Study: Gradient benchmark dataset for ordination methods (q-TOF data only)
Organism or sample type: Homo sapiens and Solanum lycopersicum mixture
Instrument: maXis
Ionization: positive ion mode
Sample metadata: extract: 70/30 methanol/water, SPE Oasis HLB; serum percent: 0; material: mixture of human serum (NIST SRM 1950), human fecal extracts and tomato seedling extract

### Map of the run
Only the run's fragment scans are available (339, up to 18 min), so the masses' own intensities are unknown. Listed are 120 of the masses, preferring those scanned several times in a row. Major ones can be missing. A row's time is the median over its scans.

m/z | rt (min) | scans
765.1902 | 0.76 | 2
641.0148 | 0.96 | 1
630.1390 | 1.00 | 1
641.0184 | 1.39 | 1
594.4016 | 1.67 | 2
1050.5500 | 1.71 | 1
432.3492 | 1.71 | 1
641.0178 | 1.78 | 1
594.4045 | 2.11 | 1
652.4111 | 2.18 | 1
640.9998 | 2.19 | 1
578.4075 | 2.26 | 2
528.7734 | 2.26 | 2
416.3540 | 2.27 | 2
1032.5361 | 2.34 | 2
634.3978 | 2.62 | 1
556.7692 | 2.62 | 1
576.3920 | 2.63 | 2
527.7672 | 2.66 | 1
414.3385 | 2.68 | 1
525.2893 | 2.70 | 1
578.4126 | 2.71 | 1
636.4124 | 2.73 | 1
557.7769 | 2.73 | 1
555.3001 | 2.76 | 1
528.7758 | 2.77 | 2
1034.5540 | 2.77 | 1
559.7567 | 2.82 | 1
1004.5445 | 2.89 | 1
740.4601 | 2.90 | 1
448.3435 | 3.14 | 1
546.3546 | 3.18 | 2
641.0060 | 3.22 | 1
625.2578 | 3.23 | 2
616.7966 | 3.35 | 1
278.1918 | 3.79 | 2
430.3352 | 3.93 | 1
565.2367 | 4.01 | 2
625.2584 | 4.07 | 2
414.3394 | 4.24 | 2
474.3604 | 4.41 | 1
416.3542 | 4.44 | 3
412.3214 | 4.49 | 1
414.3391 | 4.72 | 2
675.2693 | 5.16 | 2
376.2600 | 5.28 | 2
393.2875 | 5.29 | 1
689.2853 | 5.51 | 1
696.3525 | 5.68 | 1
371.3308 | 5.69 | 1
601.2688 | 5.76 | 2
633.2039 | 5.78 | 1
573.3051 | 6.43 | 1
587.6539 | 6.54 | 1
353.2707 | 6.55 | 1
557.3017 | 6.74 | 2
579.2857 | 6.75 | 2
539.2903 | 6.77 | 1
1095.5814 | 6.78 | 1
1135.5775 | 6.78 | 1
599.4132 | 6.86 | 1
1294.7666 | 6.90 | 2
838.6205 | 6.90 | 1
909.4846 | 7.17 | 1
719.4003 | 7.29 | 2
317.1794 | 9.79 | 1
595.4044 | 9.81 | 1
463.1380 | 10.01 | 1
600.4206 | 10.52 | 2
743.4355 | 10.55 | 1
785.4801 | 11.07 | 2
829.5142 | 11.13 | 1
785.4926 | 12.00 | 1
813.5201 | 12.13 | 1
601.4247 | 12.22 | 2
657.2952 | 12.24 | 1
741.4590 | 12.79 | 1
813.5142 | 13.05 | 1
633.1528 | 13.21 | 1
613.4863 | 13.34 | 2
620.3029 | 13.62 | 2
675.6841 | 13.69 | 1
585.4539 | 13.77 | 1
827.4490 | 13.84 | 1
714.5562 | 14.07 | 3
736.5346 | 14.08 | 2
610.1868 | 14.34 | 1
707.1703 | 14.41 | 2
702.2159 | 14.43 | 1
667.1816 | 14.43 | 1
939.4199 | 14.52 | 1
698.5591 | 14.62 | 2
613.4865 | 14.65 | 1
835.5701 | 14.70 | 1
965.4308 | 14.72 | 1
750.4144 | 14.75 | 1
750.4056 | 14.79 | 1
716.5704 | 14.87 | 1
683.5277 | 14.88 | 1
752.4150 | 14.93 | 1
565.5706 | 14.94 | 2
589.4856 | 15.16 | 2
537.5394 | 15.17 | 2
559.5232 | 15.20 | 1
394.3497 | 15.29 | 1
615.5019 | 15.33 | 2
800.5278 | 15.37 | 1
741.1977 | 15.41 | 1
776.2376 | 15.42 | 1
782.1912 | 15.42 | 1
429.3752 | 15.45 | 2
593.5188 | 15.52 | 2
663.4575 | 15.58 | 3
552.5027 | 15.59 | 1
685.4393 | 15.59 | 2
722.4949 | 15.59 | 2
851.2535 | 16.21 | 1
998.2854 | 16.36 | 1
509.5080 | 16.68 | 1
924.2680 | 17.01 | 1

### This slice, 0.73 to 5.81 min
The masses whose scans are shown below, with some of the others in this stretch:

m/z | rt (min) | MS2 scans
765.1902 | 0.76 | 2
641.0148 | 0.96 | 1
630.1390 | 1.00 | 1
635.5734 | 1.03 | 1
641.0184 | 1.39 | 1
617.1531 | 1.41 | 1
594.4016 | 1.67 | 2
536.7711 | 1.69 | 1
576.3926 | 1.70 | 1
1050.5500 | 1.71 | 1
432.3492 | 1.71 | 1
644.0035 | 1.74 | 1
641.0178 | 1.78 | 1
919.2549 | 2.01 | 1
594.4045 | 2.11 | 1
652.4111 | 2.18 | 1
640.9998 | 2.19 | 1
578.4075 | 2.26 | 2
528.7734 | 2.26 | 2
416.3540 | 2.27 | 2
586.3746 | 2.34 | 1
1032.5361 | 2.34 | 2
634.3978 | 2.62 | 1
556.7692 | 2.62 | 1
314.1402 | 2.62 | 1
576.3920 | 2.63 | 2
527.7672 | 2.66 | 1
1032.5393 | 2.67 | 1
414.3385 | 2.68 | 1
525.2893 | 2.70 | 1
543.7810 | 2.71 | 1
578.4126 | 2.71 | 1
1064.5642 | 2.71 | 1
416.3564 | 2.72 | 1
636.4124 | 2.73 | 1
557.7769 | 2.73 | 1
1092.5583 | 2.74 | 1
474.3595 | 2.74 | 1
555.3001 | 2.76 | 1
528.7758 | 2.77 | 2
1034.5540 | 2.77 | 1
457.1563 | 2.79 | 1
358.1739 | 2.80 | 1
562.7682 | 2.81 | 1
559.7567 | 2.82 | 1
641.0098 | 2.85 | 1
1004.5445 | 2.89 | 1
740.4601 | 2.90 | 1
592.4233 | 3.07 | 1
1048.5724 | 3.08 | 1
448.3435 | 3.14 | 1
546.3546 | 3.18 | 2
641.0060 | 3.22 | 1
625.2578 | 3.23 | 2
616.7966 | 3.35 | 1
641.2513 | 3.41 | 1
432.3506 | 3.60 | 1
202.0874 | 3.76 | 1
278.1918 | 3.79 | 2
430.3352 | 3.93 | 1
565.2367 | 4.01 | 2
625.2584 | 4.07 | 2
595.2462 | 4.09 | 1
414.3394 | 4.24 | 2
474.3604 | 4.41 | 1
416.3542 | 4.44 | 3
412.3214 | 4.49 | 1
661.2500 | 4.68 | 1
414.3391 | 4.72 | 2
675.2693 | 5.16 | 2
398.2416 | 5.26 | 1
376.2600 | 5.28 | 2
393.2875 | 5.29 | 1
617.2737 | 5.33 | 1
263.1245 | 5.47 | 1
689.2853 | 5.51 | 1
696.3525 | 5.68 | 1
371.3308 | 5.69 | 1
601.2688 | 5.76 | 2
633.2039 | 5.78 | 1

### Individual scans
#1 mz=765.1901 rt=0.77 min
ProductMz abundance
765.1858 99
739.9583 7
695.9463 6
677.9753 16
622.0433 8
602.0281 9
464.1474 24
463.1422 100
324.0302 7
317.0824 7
Best ion formula, uncertain: C32H38NaO20+. This scan alone may not settle the call. Confidence 0.75.
Chance of each structure for C32H38O20 [M+Na]+: 15% Quercetin 3-O-xylosyl-rutinoside, CC1OC(OCC2OC(Oc3c(-c4ccc(O)c(O)c4)oc4cc(O)cc(O)c4c3=O)C(O)C(O)C2O)C(O)C(OC2OC(CO)C(O)C2O)C1O | 9% Helicianeoide B, CC1OC(Oc2c(-c3ccc(O)c(O)c3)oc3cc(O)cc(O)c3c2=O)C(OC2OC(COC3OCC(O)C(O)C3O)C(O)C(O)C2O)C(O)C1O | 5% CC1OC(OCC2OC(Oc3c(-c4ccc(O)c(O)c4)oc4cc(O)cc(O)c4c3=O)C(OC3OCC(O)(CO)C3O)C(O)C2O)C(O)C(O)C1O | 4% quercetin 3-(2G-xylosylrutinoside), CC1OC(OCC2OC(Oc3c(-c4ccc(O)c(O)c4)oc4cc(O)cc(O)c4c3=O)C(OC3OCC(O)C(O)C3O)C(O)C2O)C(O)C(O)C1O | 3% camellianoside, CC1OC(OCC2OC(Oc3c(-c4ccc(O)c(O)c4)oc4cc(O)cc(O)c4c3=O)C(O)C(O)C2O)C(O)C(OC2OCC(O)C(O)C2O)C1O | 64% not listed

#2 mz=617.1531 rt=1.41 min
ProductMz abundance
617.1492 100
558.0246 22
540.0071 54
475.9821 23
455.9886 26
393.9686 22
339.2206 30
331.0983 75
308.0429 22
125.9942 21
[M+Na]+ of C27H30O15: kaempferol-3-O-rutinoside, CC1OC(OCC2OC(Oc3c(-c4ccc(O)cc4)oc4cc(O)cc(O)c4c3=O)C(O)C(O)C2O)C(O)C(O)C1O, or an isomer much like it. Confidence 0.90. Class: Flavonoids. This scan alone may not settle the call.
Chance of each structure for C27H30O15 [M+Na]+: 35% kaempferol-3-O-rutinoside, CC1OC(OCC2OC(Oc3c(-c4ccc(O)cc4)oc4cc(O)cc(O)c4c3=O)C(O)C(O)C2O)C(O)C(O)C1O | 11% Kaempferol-7-O-neohesperidoside, CC1OC(OC2C(Oc3cc(O)c4c(=O)c(O)c(-c5ccc(O)cc5)oc4c3)OC(CO)C(O)C2O)C(O)C(O)C1O | 6% Datiscetin-3-O-rutinoside, CC1OC(OCC2OC(Oc3c(-c4ccccc4O)oc4cc(O)cc(O)c4c3=O)C(O)C(O)C2O)C(O)C(O)C1O | 4% Multiflorin B, CC1OC(Oc2c(-c3ccc(O)cc3)oc3cc(O)cc(O)c3c2=O)C(O)C(O)C1OC1OC(CO)C(O)C(O)C1O | 44% not listed

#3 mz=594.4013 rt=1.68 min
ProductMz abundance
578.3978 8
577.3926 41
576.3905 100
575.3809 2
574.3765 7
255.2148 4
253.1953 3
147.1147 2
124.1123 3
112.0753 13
Best ion formula, uncertain: C33H56NO8+. Confidence 0.77.
Assigned peaks: 576.3905 C33H54NO7+ (H2O lost) | 112.0753 C6H10NO+

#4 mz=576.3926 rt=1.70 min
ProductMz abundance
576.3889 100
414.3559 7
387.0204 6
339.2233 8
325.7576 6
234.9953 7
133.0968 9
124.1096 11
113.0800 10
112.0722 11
Best ion formula, uncertain: C33H54NO7+. This scan alone may not settle the call.

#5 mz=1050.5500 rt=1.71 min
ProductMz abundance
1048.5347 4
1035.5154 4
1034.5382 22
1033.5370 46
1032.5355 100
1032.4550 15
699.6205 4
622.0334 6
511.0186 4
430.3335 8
Ion C50H84NO22+, likely [M+H]+ of C50H83NO22; structure open. This scan alone may not settle the call. Confidence 0.90.
Assigned peaks: 1032.5355 C50H82NO21+ (H2O lost) | 430.3335 C27H44NO3+
Chance of each structure for C50H83NO22 [M+H]+: 15% Lycoperoside H, CC1CNC2C(C)C3C(CC4C5CCC6CC(OC7OC(CO)C(OC8OC(CO)C(O)C(OC9OCC(O)C(O)C9O)C8OC8OC(CO)C(O)C(O)C8O)C(O)C7O)CCC6(C)C5CCC43C)OC2(O)C1 | 12% CC1CNC2(OC3CC4C5CCC6CC(OC7OC(CO)C(OC8OC(CO)C(O)C(OC9OCC(O)C(O)C9O)C8OC8OC(CO)C(O)C(O)C8O)C(O)C7O)CCC6(C)C5CCC4(C)C3C2C)C(O)C1 (in silico) | 73% not listed

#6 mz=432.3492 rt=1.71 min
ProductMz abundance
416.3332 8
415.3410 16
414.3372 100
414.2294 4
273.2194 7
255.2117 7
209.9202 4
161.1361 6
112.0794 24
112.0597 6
[M+H]+ of C27H45NO3; a weak lead is CC1CNC2C(C)C3C(CC4C5CCC6CC(O)CCC6(C)C5CCC43C)OC2(O)C1 or something close to it. Confidence 0.51.
Assigned peaks: 414.3372 C27H44NO2+ (H2O lost) | 273.2194 C19H29O+ | 255.2117 C19H27+
Chance of each structure for C27H45NO3 [M+H]+: 18% CC1CNC2C(C)C3C(CC4C5CCC6CC(O)CCC6(C)C5CCC43C)OC2(O)C1 | 6% CC1CNC2(CC1O)OC1CC3C4CCC5CC(O)CCC5(C)C4CCC3(C)C1C2C | 3% Peimine, CC1CCC2N(C1)CC1C3CC4C(CC(O)C5CC(O)CCC54C)C3CCC1C2(C)O | 73% not listed

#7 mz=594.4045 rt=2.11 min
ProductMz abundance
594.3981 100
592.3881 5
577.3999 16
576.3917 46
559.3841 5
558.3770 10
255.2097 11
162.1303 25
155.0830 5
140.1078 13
Ion C33H56NO8+, likely [M+H]+ of C33H55NO8; structure open. Confidence 0.88.
Assigned peaks: 594.3981 C33H56NO8+ (precursor) | 576.3917 C33H54NO7+ (H2O lost) | 558.3770 C33H52NO6+ (2 H2O lost) | 255.2097 C19H27+ | 140.1078 C8H14NO+

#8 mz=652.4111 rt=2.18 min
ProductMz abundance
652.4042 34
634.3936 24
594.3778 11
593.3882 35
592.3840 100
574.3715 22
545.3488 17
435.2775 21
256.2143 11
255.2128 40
Ion C35H58NO10+, likely [M+H]+ of C35H57NO10; structure open. This scan alone may not settle the call. Confidence 0.71.
Assigned peaks: 652.4042 C35H58NO10+ (precursor) | 634.3936 C35H56NO9+ (H2O lost) | 592.3840 C33H54NO8+ (C2H4O2 lost) | 574.3715 C33H52NO7+ (C2H6O3 lost) | 545.3488 C32H49O7+ | 435.2775 C25H39O6+ | 255.2128 C19H27+
Chance of each structure for C35H57NO10 [M+H]+: 13% CC(=O)OC1CC(CO)CNC12OC1CC3C4CCC5CC(OC6OC(CO)C(O)C(O)C6O)CCC5(C)C4CCC3(C)C1C2C (in silico) | 87% not listed

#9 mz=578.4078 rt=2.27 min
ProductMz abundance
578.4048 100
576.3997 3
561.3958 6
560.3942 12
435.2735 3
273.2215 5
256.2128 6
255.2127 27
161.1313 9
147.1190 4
Ion C33H56NO7+, likely [M+H]+ of C33H55NO7; structure open. This scan alone may not settle the call. Confidence 0.74.
Assigned peaks: 560.3942 C33H54NO6+ (H2O lost) | 435.2735 C25H39O6+ | 273.2215 C19H29O+ | 255.2127 C19H27+ | 161.1313 C12H17+
Chance of each structure for C33H55NO7 [M+H]+: 33% CC1CCC2(NC1)OC1CC3C4CCC5CC(OC6OC(CO)C(O)C(O)C6O)CCC5(C)C4CCC3(C)C1C2C | 14% Capsicastrine, CC1CCC(C(C)C2C(O)CC3C4CC=C5CC(OC6OC(CO)C(O)C(O)C6O)CCC5(C)C4CCC32C)NC1 | 53% not listed

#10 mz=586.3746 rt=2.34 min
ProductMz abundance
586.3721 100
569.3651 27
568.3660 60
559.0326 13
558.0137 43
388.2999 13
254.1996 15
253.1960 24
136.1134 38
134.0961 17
Ion C34H52NO7+, likely [M+H]+ of C34H51NO7; structure open. This scan alone may not settle the call. Confidence 0.72.
Assigned peaks: 586.3721 C34H52NO7+ (precursor) | 568.3660 C34H50NO6+ (H2O lost) | 388.2999 C28H38N+ | 253.1960 C19H25+ | 136.1134 C9H14N+ | 134.0961 C9H12N+

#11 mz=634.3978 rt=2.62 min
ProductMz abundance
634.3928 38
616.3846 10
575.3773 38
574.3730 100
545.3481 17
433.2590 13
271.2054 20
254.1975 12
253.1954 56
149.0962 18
Ion C35H56NO9+, likely [M+H]+ of C35H55NO9; structure open. This scan alone may not settle the call. Confidence 0.87.
Assigned peaks: 634.3928 C35H56NO9+ (precursor) | 616.3846 C35H54NO8+ (H2O lost) | 574.3730 C33H52NO7+ (C2H4O2 lost) | 545.3481 C32H49O7+ (C3H7NO2 lost) | 433.2590 C25H37O6+ | 271.2054 C19H27O+ | 253.1954 C19H25+ | 149.0962 C10H13O+
Chance of each structure for C35H55NO9 [M+H]+: 16% CC(=O)OC1CC(C)CNC12OC1CC3C4CC=C5CC(OC6OC(CO)C(O)C(O)C6O)CCC5(C)C4CCC3(C)C1C2C (in silico) | 84% not listed

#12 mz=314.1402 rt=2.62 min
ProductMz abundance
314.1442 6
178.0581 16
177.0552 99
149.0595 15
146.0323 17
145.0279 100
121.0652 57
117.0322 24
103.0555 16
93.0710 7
Ion formula C18H20NO4+; adduct and structure open. This scan alone may not settle the call. Confidence 0.95.
Assigned peaks: 177.0552 C10H9O3+ | 149.0595 C9H9O2+ | 145.0279 C9H5O2+ | 121.0652 C8H9O+ | 117.0322 C8H5O+ | 103.0555 C8H7+ | 93.0710 C7H9+

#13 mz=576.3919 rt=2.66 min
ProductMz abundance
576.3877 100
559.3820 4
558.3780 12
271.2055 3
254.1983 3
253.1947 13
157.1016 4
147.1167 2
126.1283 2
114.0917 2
[M+H]+ of C33H53NO7; a weak lead is 3beta-{O-glucopyranosyloxy}-22alphaN-spirosol-5-ene, CC1CCC2(NC1)OC1CC3C4CC=C5CC(OC6OC(CO)C(O)C(O)C6O)CCC5(C)C4CCC3(C)C1C2C or something close to it. Confidence 0.51.
Assigned peaks: 576.3877 C33H54NO7+ (precursor) | 558.3780 C33H52NO6+ (H2O lost) | 271.2055 C19H27O+ | 253.1947 C19H25+ | 157.1016 C12H13+ | 147.1167 C11H15+ | 126.1283 C8H16N+ | 114.0917 C6H12NO+

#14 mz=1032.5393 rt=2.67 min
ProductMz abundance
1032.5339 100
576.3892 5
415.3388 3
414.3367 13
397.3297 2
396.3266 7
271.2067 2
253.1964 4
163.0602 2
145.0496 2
Ion C50H82NO21+, likely [M+H]+ of C50H81NO21; structure open. Confidence 0.91.
Assigned peaks: 1032.5339 C50H82NO21+ (precursor) | 576.3892 C33H54NO7+ | 414.3367 C27H44NO2+ | 396.3266 C27H42NO+ | 271.2067 C19H27O+ | 253.1964 C19H25+ | 163.0602 C6H11O5+ | 145.0496 C6H9O4+
Chance of each structure for C50H81NO21 [M+H]+: 29% Dehydrotomatine, CC1CCC2(NC1)OC1CC3C4CC=C5CC(OC6OC(CO)C(OC7OC(CO)C(O)C(OC8OCC(O)C(O)C8O)C7OC7OC(CO)C(O)C(O)C7O)C(O)C6O)CCC5(C)C4CCC3(C)C1C2C | 9% CC1CCC2(C)C(=NC1)OC1CC3C4CCC5CC(OC6OC(CO)C(OC7OC(CO)C(O)C(OC8OCC(O)C(O)C8O)C7OC7OC(CO)C(O)C(O)C7O)C(O)C6O)CCC5(C)C4CCC3(C)C12 | 6% CC1CC(O)C2C(C)C3C(CC4C5CC=C6CC(OC7OC(CO)C(OC8OC(CO)C(O)C(OC9OCC(O)C(O)C9O)C8OC8OC(CO)C(O)C(O)C8O)C(O)C7O)CCC6(C)C5CCC43C)N2C1 | 56% not listed

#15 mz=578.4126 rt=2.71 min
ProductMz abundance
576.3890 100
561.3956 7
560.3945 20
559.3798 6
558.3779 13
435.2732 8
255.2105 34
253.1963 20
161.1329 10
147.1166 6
Ion C33H56NO7+, likely [M+H]+ of C33H55NO7; structure open.

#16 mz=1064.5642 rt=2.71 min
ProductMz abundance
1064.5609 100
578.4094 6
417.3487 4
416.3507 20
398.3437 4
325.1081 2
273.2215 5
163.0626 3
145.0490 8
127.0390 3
Best ion formula, uncertain: C51H84NO22+. What was isolated is the M+2 isotope of that ion. Confidence 0.52.

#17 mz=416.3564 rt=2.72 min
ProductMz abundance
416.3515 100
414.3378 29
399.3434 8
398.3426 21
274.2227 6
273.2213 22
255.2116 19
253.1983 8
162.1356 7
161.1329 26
Ion formula C27H46NO2+; adduct and structure open. Confidence 1.00.
Assigned peaks: 416.3515 C27H46NO2+ (precursor) | 398.3426 C27H44NO+ (H2O lost) | 273.2213 C19H29O+ | 255.2116 C19H27+ | 161.1329 C12H17+

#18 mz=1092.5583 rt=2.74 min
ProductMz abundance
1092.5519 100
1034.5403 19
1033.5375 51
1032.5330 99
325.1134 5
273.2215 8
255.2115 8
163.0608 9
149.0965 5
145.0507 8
Best ion formula, uncertain: C52H86NO23+. Confidence 0.53.
Assigned peaks: 1092.5519 C52H86NO23+ (precursor) | 1032.5330 C50H82NO21+ (C2H4O2 lost) | 325.1134 C12H21O10+ | 273.2215 C19H29O+ | 255.2115 C19H27+ | 163.0608 C6H11O5+ | 149.0965 C10H13O+ | 145.0507 C6H9O4+
Chance of each structure for C52H85NO23 [M+H]+: 40% CC(=O)OC1CC(C)CNC12OC1CC3C4CCC5CC(OC6OC(CO)C(OC7OC(CO)C(O)C(OC8OCC(O)C(O)C8O)C7OC7OC(CO)C(O)C(O)C7O)C(O)C6O)CCC5(C)C4CCC3(C)C1C2C | 60% not listed

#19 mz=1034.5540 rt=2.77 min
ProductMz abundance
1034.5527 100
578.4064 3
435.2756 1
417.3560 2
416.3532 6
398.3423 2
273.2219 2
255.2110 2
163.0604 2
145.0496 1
Likely Tomatine, CC1CCC2(NC1)OC1CC3C4CCC5CC(OC6OC(CO)C(OC7OC(CO)C(O)C(OC8OCC(O)C(O)C8O)C7OC7OC(CO)C(O)C(O)C7O)C(O)C6O)CCC5(C)C4CCC3(C)C1C2C or a close isomer (C50H83NO21, [M+H]+). Confidence 0.89.
Assigned peaks: 1034.5527 C50H84NO21+ (precursor) | 578.4064 C33H56NO7+ | 435.2756 C25H39O6+ | 416.3532 C27H46NO2+ | 398.3423 C27H44NO+ | 273.2219 C19H29O+ | 255.2110 C19H27+ | 163.0604 C6H11O5+ | 145.0496 C6H9O4+

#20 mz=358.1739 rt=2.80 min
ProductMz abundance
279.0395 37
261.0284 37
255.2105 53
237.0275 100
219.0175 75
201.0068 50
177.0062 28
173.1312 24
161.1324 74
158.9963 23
Likely calcium adduct ion: CaC10H30N4O7+. Confidence 0.55.

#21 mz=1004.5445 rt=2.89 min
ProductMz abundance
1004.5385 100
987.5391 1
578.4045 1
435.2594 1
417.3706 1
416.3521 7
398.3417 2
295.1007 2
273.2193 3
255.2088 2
Ion C49H82NO20+, likely [M+H]+ of C49H81NO20; structure open. Confidence 0.75.
Assigned peaks: 1004.5385 C49H82NO20+ (precursor) | 578.4045 C33H56NO7+ | 435.2594 C21H39O9+ | 417.3706 C28H49O2+ | 416.3521 C27H46NO2+ | 398.3417 C27H44NO+ | 295.1007 C11H19O9+ | 273.2193 C19H29O+ | 255.2088 C19H27+

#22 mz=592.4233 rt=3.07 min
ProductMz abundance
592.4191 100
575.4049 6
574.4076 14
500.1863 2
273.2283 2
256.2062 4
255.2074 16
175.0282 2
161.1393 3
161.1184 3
Best ion formula, uncertain: C34H58NO7+. This scan alone may not settle the call. Confidence 0.79.
Assigned peaks: 592.4191 C34H58NO7+ (precursor) | 574.4076 C34H56NO6+ (H2O lost) | 256.2062 C18H26N+ | 161.1184 C8H17O3+

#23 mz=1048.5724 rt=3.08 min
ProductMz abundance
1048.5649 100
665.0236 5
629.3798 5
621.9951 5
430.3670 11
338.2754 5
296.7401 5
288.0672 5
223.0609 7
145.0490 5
Ion C51H86NO21+, likely [M+H]+ of C51H85NO21; structure open. Confidence 0.74. Class: Steroids and steroid derivatives. This scan alone may not settle the call.
Assigned peaks: 1048.5649 C51H86NO21+ (precursor) | 629.3798 C29H57O14+ | 430.3670 C28H48NO2+ | 288.0672 C18H10NO3+ | 223.0609 C11H11O5+ | 145.0490 C6H9O4+

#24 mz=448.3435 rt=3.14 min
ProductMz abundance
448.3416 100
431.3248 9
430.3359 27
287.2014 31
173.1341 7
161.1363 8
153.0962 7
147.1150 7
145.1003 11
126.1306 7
Ion formula C27H46NO4+; adduct and structure open.

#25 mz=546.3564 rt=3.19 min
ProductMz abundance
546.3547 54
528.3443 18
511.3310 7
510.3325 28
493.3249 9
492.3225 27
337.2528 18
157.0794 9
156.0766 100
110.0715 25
Likely His-CA, CC(CCC(=O)NC(Cc1cnc[nH]1)C(=O)O)C1CCC2C3C(O)CC4CC(O)CCC4(C)C3CC(O)C12C or a close isomer (C30H47N3O6, [M+H]+). Confidence 0.89.
Assigned peaks: 546.3547 C30H48N3O6+ (precursor) | 528.3443 C30H46N3O5+ (H2O lost) | 510.3325 C30H44N3O4+ (2 H2O lost) | 492.3225 C30H42N3O3+ (3 H2O lost) | 337.2528 C24H33O+ | 156.0766 C6H10N3O2+ | 110.0715 C5H8N3+
Chance of each structure for C30H47N3O6 [M+H]+: 26% His-CA, CC(CCC(=O)NC(Cc1cnc[nH]1)C(=O)O)C1CCC2C3C(O)CC4CC(O)CCC4(C)C3CC(O)C12C | 6% CC(CCC(=O)c1ncc(CC(N)C(=O)O)[nH]1)C1CCC2C3C(O)CC4CC(O)CCC4(C)C3CC(O)C12C | 68% not listed

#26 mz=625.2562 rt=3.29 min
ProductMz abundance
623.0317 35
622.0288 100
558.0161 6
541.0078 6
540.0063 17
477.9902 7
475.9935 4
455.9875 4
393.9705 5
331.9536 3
Best ion formula, uncertain: C36H37N2O8+. Some main peaks are unassigned, so the spectrum may be mixed.

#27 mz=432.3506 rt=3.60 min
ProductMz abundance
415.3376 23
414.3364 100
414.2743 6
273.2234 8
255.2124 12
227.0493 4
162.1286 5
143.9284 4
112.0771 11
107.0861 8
[M+H]+ of C27H45NO3; a weak lead is CC1CNC2C(C)C3C(CC4C5CCC6CC(O)CCC6(C)C5CCC43C)OC2(O)C1 or something close to it. Confidence 0.50.
Assigned peaks: 414.3364 C27H44NO2+ (H2O lost) | 273.2234 C19H29O+ | 255.2124 C19H27+ | 162.1286 C11H16N+ | 112.0771 C6H10NO+ | 107.0861 C8H11+
Chance of each structure for C27H45NO3 [M+H]+: 23% CC1CNC2C(C)C3C(CC4C5CCC6CC(O)CCC6(C)C5CCC43C)OC2(O)C1 | 6% CC1CNC2(CC1O)OC1CC3C4CCC5CC(O)CCC5(C)C4CCC3(C)C1C2C | 3% Peimine, CC1CCC2N(C1)CC1C3CC4C(CC(O)C5CC(O)CCC54C)C3CCC1C2(C)O | 68% not listed

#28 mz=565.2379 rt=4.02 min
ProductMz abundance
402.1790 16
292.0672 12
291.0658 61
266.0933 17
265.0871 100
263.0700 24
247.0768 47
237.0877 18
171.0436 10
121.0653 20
[M+H]+ of C34H32N2O6; a weak lead is O=C(C=Cc1ccc2c(c1)C(C(=O)NCCc1ccc(O)cc1)C(c1ccc(O)cc1)O2)NCCc1ccc(O)cc1 or something close to it. Confidence 0.52. Class: 2-arylbenzofuran flavonoids.
Assigned peaks: 291.0658 C18H11O4+ | 265.0871 C17H13O3+ | 263.0700 C17H11O3+ | 247.0768 C17H11O2+ | 237.0877 C11H13N2O4+ | 171.0436 C11H7O2+ | 121.0653 C8H9O+
Chance of each structure for C34H32N2O6 [M+H]+: 44% O=C(C=Cc1ccc2c(c1)C(C(=O)NCCc1ccc(O)cc1)C(c1ccc(O)cc1)O2)NCCc1ccc(O)cc1 | 56% not listed

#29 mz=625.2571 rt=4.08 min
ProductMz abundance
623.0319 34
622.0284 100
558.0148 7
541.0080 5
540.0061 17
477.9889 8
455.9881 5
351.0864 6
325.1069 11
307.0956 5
Best ion formula, uncertain: C36H37N2O8+. Some main peaks are unassigned, so the spectrum may be mixed.

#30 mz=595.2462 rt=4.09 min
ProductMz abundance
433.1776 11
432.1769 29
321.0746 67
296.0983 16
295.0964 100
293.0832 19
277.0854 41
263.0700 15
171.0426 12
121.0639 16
[M+H]+ of C35H34N2O7; best candidate, uncertain: COc1cc(C2Oc3ccc(C=CC(=O)NCCc4ccc(O)cc4)cc3C2C(=O)NCCc2ccc(O)cc2)ccc1O. Confidence 0.65.
Assigned peaks: 295.0964 C18H15O4+ | 277.0854 C18H13O3+ | 263.0700 C17H11O3+ | 171.0426 C11H7O2+ | 121.0639 C8H9O+
Chance of each structure for C35H34N2O7 [M+H]+: 65% COc1cc(C2Oc3ccc(C=CC(=O)NCCc4ccc(O)cc4)cc3C2C(=O)NCCc2ccc(O)cc2)ccc1O | 4% COc1cc(C=CC(=O)NCCc2ccc(O)cc2)cc2c1OC(c1ccc(O)cc1)C2C(=O)NCCc1ccc(O)cc1 (in silico) | 31% not listed

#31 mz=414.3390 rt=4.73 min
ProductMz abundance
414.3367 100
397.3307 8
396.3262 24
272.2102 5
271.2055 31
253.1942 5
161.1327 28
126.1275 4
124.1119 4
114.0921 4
[M+H]+ of C27H43NO2; best candidate, uncertain: Solasodine, CC1CCC2(NC1)OC1CC3C4CC=C5CC(O)CCC5(C)C4CCC3(C)C1C2C. This scan alone may not settle the call. Confidence 0.61.
Assigned peaks: 414.3367 C27H44NO2+ (precursor) | 396.3262 C27H42NO+ (H2O lost) | 271.2055 C19H27O+ | 253.1942 C19H25+ | 161.1327 C12H17+ | 126.1275 C8H16N+ | 124.1119 C8H14N+ | 114.0921 C6H12NO+
Chance of each structure for C27H43NO2 [M+H]+: 61% Solasodine, CC1CCC2(NC1)OC1CC3C4CC=C5CC(O)CCC5(C)C4CCC3(C)C1C2C | 4% CC1=C(CCC(C)CN)OC2CC3C4CC=C5CC(O)CCC5(C)C4CCC3(C)C12 | 3% CC1CCC2(NC1)OC1CC3C4CC=C5CC(O)CCC5(C)C4CCC3C1(C)C2C | 3% CC1CCC2(NC1)OC1CC3C4CCC5CCC=C(O)C5(C)C4CCC3(C)C1C2C | 29% not listed

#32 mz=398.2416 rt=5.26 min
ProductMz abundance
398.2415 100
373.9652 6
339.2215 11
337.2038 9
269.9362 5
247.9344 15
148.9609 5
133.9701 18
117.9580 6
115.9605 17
Ion formula C21H33N3NaO3+; adduct and structure open. This ion alone may not settle the call.

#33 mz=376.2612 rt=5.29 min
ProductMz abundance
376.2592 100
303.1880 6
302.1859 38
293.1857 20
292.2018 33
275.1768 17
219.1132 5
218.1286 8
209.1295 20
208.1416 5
[M+H]+ of C21H33N3O3; a weak lead is CC(C)(C)C(=O)Nc1cc(NC(=O)C(C)(C)C)cc(NC(=O)C(C)(C)C)c1 or something close to it. Confidence 0.52.
Assigned peaks: 376.2592 C21H34N3O3+ (precursor) | 302.1859 C17H24N3O2+ (C4H10O lost) | 293.1857 C16H25N2O3+ (C5H9N lost) | 292.2018 C16H26N3O2+ (C5H8O lost) | 275.1768 C16H23N2O2+ | 219.1132 C12H15N2O2+ | 218.1286 C12H16N3O+ | 209.1295 C11H17N2O2+
Chance of each structure for C21H33N3O3 [M+H]+: 40% CC(C)(C)C(=O)Nc1cc(NC(=O)C(C)(C)C)cc(NC(=O)C(C)(C)C)c1 | 60% not listed

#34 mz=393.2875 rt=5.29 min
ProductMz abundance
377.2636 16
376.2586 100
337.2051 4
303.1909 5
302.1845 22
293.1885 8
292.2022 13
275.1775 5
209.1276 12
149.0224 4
Elutes with scan 33, and together they fit one molecule, C21H33N3O3, as [M+H]+ there and [M+NH4]+ here. [M+NH4]+ of C21H33N3O3; a weak lead is CC(C)(C)C(=O)Nc1cc(NC(=O)C(C)(C)C)cc(NC(=O)C(C)(C)C)c1 or something close to it. Confidence 0.51.
Assigned peaks: 376.2586 C21H34N3O3+ (NH3 lost) | 292.2022 C16H26N3O2+ | 275.1775 C16H23N2O2+ | 209.1276 C11H17N2O2+ | 149.0224 C8H5O3+
Chance of each structure for C21H33N3O3 [M+NH4]+: 38% CC(C)(C)C(=O)Nc1cc(NC(=O)C(C)(C)C)cc(NC(=O)C(C)(C)C)c1 | 5% N-[3,5-bis(2-methylbutanoylamino)phenyl]-2-methylbutanamide, CCC(C)C(=O)Nc1cc(NC(=O)C(C)CC)cc(NC(=O)C(C)CC)c1 | 57% not listed

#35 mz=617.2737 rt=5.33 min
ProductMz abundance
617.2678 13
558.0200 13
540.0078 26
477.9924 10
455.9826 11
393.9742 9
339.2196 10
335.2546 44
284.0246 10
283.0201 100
Ion C27H47NaO12P+, likely [M+Na]+ of C27H47O12P; structure open. Confidence 0.91. Class: Glycerophospholipids.

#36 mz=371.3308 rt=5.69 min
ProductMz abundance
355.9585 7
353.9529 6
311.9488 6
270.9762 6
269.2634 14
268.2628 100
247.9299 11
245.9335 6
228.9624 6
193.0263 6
Best ion formula, uncertain: C21H43N2O3+. This scan alone may not settle the call. Confidence 0.79.
Assigned peaks: 268.2628 C17H34NO+

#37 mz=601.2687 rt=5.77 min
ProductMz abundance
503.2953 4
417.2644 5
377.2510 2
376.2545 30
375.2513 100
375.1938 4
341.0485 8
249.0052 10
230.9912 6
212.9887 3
Tentatively the lipid SQMG 18:3 (C27H46O11S, [M+Na]+). This scan alone may not settle the call. Confidence 0.67.
Assigned peaks: 503.2953 C27H44NaO7+ (H2O4S lost)

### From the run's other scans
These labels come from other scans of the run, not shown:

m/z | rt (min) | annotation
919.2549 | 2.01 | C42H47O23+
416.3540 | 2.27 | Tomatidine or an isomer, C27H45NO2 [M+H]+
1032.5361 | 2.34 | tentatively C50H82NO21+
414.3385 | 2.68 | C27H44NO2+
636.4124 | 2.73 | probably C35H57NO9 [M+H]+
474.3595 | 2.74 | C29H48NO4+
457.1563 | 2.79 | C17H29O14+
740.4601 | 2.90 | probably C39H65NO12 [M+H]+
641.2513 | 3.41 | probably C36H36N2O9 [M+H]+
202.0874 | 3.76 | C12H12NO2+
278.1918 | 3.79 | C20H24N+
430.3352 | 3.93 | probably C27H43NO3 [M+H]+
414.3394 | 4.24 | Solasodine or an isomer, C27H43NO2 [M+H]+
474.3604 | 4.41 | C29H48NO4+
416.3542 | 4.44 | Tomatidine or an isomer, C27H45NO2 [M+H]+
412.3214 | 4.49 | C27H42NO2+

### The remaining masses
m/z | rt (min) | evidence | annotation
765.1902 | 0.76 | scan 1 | tentatively C32H38NaO20+
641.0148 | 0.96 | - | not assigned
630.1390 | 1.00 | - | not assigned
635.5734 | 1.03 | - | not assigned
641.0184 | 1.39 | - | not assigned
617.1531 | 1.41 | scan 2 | likely kaempferol-3-O-rutinoside or an isomer, C27H30O15 [M+Na]+
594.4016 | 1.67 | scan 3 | tentatively C33H56NO8+
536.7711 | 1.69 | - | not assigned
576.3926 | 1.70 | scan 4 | tentatively C33H54NO7+
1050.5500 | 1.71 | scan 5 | probably C50H83NO22 [M+H]+
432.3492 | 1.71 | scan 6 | tentatively CC1CNC2C(C)C3C(CC4C5CCC6CC(O)CCC6(C)C5CCC43C)OC2(O)C1 or an isomer, C27H45NO3 [M+H]+
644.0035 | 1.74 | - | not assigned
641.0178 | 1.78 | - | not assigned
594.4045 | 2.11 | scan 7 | probably C33H55NO8 [M+H]+
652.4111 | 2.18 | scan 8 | probably C35H57NO10 [M+H]+
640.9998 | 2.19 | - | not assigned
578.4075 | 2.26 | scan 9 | probably C33H55NO7 [M+H]+
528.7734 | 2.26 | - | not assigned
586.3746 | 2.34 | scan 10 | probably C34H51NO7 [M+H]+
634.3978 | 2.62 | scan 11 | probably C35H55NO9 [M+H]+
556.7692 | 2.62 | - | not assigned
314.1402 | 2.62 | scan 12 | probably C18H20NO4+
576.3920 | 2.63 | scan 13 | tentatively 3beta-{O-glucopyranosyloxy}-22alphaN-spirosol-5-ene or an isomer, C33H53NO7 [M+H]+
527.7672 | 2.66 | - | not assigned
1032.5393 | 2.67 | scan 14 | probably C50H81NO21 [M+H]+
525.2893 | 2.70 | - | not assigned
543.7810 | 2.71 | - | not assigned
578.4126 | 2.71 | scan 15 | probably C33H55NO7 [M+H]+
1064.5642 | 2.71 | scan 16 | perhaps an isotope peak of C51H84NO22+
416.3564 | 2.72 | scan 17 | C27H46NO2+
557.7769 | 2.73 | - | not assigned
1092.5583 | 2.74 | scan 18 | tentatively C52H86NO23+
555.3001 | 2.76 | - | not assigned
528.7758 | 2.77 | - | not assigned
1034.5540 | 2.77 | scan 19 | likely Tomatine or an isomer, C50H83NO21 [M+H]+
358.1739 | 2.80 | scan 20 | probably a calcium adduct ion
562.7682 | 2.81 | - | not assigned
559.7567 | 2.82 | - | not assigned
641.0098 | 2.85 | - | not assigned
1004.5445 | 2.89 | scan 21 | probably C49H81NO20 [M+H]+
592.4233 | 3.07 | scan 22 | tentatively C34H58NO7+
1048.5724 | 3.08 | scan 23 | probably C51H85NO21 [M+H]+
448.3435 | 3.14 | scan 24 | probably C27H46NO4+
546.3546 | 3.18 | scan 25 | likely His-CA or an isomer, C30H47N3O6 [M+H]+
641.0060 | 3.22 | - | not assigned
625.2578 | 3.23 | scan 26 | tentatively C36H37N2O8+ (the spectrum may be mixed)
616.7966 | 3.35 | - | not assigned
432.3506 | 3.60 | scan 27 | tentatively CC1CNC2C(C)C3C(CC4C5CCC6CC(O)CCC6(C)C5CCC43C)OC2(O)C1 or an isomer, C27H45NO3 [M+H]+
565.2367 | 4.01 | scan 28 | tentatively O=C(C=Cc1ccc2c(c1)C(C(=O)NCCc1ccc(O)cc1)C(c1ccc(O)cc1)O2)NCCc1ccc(O)cc1 or an isomer, C34H32N2O6 [M+H]+
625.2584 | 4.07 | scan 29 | tentatively C36H37N2O8+ (the spectrum may be mixed)
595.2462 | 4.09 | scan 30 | tentatively COc1cc(C2Oc3ccc(C=CC(=O)NCCc4ccc(O)cc4)cc3C2C(=O)NCCc2ccc(O)cc2)ccc1O, C35H34N2O7 [M+H]+
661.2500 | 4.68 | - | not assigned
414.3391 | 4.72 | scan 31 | tentatively Solasodine, C27H43NO2 [M+H]+
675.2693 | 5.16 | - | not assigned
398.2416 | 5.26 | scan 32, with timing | probably [M+Na]+ of the molecule that gives 376.2600 (C21H33N3O3), usually a lab contaminant
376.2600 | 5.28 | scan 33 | tentatively CC(C)(C)C(=O)Nc1cc(NC(=O)C(C)(C)C)cc(NC(=O)C(C)(C)C)c1 or an isomer, C21H33N3O3 [M+H]+, usually a lab contaminant
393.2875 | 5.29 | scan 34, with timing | probably [M+NH4]+ of the molecule that gives 376.2600 (C21H33N3O3), usually a lab contaminant
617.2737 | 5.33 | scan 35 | probably C27H47O12P [M+Na]+
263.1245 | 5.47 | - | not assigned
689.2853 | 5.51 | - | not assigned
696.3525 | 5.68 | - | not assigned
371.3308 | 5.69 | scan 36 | tentatively C21H43N2O3+
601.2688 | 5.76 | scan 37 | tentatively SQMG 18:3, C27H46O11S [M+Na]+
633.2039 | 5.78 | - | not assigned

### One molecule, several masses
- At 5.28 min, 3 masses probably come from one molecule, tentatively CC(C)(C)C(=O)Nc1cc(NC(=O)C(C)(C)C)cc(NC(=O)C(C)(C)C)c1 or an isomer (C21H33N3O3), usually a lab contaminant: 376.2600 [M+H]+, 398.2416 [M+Na]+ and 393.2875 [M+NH4]+.